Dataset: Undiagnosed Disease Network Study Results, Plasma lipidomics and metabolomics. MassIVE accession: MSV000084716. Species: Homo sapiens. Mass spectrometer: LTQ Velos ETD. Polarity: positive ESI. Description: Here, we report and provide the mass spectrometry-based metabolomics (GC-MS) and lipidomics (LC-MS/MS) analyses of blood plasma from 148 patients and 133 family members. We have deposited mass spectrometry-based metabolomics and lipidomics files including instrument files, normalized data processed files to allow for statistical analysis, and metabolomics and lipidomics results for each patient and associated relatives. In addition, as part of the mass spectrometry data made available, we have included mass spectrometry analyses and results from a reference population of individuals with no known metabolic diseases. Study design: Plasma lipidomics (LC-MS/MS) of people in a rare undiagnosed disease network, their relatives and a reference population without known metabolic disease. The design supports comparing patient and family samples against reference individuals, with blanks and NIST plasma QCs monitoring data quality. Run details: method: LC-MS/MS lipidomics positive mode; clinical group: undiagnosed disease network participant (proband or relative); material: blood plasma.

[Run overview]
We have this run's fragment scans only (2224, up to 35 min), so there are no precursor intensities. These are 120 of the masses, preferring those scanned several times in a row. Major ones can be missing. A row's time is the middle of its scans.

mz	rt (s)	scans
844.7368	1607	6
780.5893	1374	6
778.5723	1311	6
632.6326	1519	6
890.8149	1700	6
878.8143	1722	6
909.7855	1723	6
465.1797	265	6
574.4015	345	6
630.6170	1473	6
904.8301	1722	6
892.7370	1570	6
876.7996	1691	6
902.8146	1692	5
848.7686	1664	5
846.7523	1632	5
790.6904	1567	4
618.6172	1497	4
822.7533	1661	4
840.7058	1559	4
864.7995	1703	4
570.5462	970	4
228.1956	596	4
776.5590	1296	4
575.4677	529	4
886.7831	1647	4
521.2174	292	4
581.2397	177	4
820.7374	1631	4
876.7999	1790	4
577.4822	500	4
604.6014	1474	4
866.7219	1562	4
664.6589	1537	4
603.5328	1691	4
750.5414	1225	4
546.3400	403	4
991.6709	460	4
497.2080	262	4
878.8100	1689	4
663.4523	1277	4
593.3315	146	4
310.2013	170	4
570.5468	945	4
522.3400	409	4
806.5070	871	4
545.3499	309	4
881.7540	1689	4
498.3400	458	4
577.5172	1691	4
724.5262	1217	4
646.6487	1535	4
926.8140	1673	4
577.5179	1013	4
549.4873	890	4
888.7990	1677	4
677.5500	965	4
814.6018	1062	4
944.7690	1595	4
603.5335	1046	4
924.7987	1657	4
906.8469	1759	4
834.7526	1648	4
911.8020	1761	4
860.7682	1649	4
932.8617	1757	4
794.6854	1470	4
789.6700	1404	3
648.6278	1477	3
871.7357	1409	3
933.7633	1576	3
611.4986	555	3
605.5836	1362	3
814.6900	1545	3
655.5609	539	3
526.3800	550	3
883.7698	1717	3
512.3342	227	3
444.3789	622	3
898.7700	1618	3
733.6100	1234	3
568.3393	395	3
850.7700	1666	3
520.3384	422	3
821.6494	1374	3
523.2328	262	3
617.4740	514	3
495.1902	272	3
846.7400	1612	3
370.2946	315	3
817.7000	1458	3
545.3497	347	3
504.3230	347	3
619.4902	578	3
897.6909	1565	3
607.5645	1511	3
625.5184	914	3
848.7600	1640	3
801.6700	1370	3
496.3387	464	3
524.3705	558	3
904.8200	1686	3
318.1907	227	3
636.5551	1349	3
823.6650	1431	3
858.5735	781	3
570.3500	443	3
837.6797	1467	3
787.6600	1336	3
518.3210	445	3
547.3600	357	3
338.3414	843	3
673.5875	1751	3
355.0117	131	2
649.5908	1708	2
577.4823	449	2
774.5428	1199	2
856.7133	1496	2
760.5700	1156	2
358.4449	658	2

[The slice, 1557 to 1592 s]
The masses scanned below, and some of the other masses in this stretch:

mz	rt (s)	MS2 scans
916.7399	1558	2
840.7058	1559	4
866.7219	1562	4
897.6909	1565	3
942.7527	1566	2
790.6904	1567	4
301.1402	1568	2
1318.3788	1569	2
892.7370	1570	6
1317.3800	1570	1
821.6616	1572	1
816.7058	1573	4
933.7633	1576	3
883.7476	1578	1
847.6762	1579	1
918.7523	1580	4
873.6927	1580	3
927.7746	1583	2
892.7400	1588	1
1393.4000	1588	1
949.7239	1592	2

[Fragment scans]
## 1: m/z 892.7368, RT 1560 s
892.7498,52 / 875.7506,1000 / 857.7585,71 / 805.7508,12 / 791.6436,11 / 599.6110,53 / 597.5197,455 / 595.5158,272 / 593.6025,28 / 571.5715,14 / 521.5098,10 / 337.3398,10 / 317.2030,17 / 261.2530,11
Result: Tentative composition C57H98NO6+. A better scan would help confirm this. Much of the strong signal is not assigned to this ion.

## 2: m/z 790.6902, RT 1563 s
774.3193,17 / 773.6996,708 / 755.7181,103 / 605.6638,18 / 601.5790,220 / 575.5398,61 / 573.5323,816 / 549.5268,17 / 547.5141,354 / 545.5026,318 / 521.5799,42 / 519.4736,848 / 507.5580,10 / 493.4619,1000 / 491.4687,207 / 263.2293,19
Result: Composition C49H92NO6+; not identified further. Estimated probability 0.98. Class: Glycerolipids. A better scan would help confirm this.
Fragment ions:
- 601.5790 C40H75NO2+•
- 493.4619 C32H61O3+

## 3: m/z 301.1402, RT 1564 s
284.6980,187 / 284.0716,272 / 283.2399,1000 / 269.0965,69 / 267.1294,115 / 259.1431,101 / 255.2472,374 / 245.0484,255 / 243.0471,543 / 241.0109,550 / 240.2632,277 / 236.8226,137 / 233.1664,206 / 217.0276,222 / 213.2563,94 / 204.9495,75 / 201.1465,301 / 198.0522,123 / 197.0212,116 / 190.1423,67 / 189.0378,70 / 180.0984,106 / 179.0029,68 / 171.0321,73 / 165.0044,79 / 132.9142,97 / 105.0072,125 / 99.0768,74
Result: Tentative composition C16H22NaO4+. A better scan would help confirm this.

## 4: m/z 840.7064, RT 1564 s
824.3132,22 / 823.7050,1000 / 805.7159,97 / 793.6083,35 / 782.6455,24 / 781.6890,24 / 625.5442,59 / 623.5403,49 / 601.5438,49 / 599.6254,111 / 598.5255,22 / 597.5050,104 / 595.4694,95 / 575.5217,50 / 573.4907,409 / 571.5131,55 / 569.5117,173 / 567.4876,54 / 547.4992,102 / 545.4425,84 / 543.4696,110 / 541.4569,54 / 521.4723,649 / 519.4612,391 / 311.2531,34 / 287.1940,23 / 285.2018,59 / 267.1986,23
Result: Tentative composition C53H94NO6+. A better scan would help confirm this. Estimated probability 0.78.
Fragment ions:
- 823.7050 C53H93NO5+•
- 623.5403 C42H71O3+
- 595.4694 C39H63O4+
- 569.5117 C35H69O5+
- 521.4723 C37H61O+
- 519.4612 C30H63O6+

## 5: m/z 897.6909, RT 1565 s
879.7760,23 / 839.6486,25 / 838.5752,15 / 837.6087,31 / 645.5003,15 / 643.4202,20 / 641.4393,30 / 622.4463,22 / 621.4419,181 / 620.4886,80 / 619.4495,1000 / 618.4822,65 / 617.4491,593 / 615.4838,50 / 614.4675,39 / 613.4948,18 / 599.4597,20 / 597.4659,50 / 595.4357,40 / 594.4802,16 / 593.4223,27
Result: Composition C57H94NaO6+; not identified further. Another ion of the same compound would help confirm this.

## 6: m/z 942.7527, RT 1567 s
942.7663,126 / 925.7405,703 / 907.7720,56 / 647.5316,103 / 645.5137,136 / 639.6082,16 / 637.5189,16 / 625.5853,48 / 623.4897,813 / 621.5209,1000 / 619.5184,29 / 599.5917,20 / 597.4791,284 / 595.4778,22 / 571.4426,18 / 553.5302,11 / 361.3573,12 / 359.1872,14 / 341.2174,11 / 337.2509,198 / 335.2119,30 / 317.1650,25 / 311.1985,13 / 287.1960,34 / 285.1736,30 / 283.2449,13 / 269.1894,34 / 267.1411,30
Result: Tentative composition C61H100NO6+.

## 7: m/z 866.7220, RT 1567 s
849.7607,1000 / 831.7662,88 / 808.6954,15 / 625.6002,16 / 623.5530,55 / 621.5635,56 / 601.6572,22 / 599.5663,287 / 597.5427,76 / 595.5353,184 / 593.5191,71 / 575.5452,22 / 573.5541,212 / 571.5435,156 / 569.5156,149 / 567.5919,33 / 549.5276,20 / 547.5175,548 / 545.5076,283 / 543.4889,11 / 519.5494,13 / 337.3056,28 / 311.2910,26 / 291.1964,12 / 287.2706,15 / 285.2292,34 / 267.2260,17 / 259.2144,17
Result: Composition C55H96NO6+; not identified further. A better scan would help confirm this.

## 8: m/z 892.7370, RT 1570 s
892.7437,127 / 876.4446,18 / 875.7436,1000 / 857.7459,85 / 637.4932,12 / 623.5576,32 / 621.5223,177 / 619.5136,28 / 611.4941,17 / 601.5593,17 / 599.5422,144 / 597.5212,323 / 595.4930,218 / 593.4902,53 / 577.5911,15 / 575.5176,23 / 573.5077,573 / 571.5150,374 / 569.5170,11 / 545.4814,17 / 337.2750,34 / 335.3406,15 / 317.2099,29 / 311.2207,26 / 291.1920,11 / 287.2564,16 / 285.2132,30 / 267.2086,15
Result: Tentative composition C57H98NO6+. Estimated probability 0.90.
Fragment ions:
- 892.7437 C57H98NO6+ precursor
- 621.5223 C42H69O3+
- 599.5422 C43H69N+•
- 595.4930 C36H67O6+
- 593.4902 C40H65O3+
- 573.5077 C34H69O6+

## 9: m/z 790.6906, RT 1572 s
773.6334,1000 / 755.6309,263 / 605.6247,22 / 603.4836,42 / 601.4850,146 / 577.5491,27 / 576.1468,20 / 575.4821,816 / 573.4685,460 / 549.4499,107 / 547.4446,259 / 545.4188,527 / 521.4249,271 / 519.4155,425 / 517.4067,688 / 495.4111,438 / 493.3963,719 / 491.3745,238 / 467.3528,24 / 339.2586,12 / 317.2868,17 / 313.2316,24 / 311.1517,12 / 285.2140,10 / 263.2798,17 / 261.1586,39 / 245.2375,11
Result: Tentative composition C49H92NO6+. Much of the strong signal is not assigned to this ion.

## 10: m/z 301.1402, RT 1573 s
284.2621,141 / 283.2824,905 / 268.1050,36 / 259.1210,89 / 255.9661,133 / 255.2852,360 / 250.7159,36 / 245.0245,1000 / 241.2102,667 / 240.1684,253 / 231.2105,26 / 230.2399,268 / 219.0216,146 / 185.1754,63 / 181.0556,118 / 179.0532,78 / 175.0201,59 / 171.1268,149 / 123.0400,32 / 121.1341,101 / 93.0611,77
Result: Tentative composition C16H22NaO4+. A better scan would help confirm this. Much of the strong signal is not assigned to this ion.

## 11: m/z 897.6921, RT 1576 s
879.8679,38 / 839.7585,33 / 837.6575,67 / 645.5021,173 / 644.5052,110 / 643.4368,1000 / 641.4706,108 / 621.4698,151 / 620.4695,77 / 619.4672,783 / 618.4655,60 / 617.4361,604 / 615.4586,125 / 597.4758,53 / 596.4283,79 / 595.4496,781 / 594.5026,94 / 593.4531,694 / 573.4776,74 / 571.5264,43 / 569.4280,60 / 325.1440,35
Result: Tentative composition C57H94NaO6+. Estimated probability 0.86. Class: Glycerolipids. A better scan would help confirm this.
Fragment ions:
- 619.4672 C39H64NaO4+
- 615.4586 C36H64NaO6+
- 595.4496 C40H60NaO2+
- 593.4531 C37H62NaO4+

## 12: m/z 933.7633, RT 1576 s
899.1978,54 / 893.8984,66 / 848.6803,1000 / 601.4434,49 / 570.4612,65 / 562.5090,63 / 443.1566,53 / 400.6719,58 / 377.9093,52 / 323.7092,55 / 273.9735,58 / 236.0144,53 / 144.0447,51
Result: Tentative composition C59H101N2O6+. Another ion of the same compound would help confirm this.

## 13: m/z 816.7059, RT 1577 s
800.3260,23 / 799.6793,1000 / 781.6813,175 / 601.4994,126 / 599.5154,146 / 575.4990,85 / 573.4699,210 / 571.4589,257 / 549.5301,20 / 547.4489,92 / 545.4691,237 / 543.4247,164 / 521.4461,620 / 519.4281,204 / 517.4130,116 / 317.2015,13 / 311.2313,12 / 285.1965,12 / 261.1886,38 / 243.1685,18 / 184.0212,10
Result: Composition C51H94NO6+; not identified further.

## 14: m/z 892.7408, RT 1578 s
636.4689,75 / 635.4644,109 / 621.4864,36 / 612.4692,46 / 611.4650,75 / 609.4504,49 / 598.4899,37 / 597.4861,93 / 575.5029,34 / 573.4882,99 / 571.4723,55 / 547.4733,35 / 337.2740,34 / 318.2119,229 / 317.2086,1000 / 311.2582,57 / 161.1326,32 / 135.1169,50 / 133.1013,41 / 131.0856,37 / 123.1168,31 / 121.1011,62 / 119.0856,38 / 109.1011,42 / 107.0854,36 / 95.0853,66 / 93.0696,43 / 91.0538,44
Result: Composition C57H98NO6+; not identified further.

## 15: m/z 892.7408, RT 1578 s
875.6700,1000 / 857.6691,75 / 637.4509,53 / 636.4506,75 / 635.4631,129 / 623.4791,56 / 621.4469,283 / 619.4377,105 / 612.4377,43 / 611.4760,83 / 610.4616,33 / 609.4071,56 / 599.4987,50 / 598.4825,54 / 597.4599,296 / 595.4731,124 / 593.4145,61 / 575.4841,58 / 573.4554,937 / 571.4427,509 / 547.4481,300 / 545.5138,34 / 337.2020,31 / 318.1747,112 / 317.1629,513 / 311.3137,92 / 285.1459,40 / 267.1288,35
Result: Composition C57H98NO6+; not identified further. A better scan would help confirm this.

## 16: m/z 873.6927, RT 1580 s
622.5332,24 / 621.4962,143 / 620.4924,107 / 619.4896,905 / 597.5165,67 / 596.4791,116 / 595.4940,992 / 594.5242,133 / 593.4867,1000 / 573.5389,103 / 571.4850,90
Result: Tentative composition C55H94NaO6+. Estimated probability 0.76. Class: Glycerolipids. A better scan would help confirm this.
Fragment ions:
- 619.4896 C36H68NaO6+
- 595.4940 C36H67O6+

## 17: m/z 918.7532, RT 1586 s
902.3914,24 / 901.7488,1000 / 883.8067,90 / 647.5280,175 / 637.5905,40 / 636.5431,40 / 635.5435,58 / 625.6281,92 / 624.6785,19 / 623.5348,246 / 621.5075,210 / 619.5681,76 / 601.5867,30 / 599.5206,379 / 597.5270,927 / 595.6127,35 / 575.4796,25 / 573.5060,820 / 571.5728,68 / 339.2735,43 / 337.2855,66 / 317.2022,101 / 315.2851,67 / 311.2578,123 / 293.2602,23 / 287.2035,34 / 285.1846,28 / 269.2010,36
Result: Composition C59H100NO6+; not identified further. Estimated probability 0.98. Class: Glycerolipids. A better scan would help confirm this.
Fragment ions:
- 901.7488 C59H99NO5+•
- 647.5280 C43H69NO3+•
- 625.6281 C44H81O+
- 621.5075 C38H69O6+
- 599.5206 C43H67O+
- 597.5270 C43H67N+•
- 311.2578 C19H35O3+

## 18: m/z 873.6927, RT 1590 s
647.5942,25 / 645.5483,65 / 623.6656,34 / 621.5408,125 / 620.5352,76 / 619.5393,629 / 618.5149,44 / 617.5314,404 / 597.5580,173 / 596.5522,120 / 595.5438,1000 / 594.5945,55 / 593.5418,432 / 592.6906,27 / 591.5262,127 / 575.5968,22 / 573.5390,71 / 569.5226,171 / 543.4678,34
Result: Ion C55H94NaO6+, likely [M+Na]+ of C55H94O6; structure open. Estimated probability 0.90. Class: Glycerolipids. A better scan would help confirm this.
Fragment ions:
- 617.5314 C43H69O2+

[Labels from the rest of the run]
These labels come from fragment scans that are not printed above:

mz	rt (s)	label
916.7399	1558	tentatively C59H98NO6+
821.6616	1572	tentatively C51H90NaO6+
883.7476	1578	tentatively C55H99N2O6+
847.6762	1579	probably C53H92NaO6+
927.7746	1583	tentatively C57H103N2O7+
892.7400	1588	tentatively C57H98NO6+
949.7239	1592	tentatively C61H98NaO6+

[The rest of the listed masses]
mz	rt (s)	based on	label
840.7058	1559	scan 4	tentatively C53H94NO6+
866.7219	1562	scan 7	probably C55H96NO6+
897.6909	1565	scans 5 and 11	probably C57H94NaO6+
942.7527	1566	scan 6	tentatively C61H100NO6+
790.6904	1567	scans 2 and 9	probably C49H92NO6+
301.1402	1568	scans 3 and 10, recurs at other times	tentatively C16H22NaO4+ (perhaps background, or a peak's tail)
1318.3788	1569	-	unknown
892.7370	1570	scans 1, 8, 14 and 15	tentatively C57H98NO6+ (the spectrum may be mixed)
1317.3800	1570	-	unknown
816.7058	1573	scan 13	probably C51H94NO6+
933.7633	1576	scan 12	tentatively C59H101N2O6+
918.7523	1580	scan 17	probably C59H100NO6+
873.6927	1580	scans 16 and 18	probably C55H94O6 [M+Na]+
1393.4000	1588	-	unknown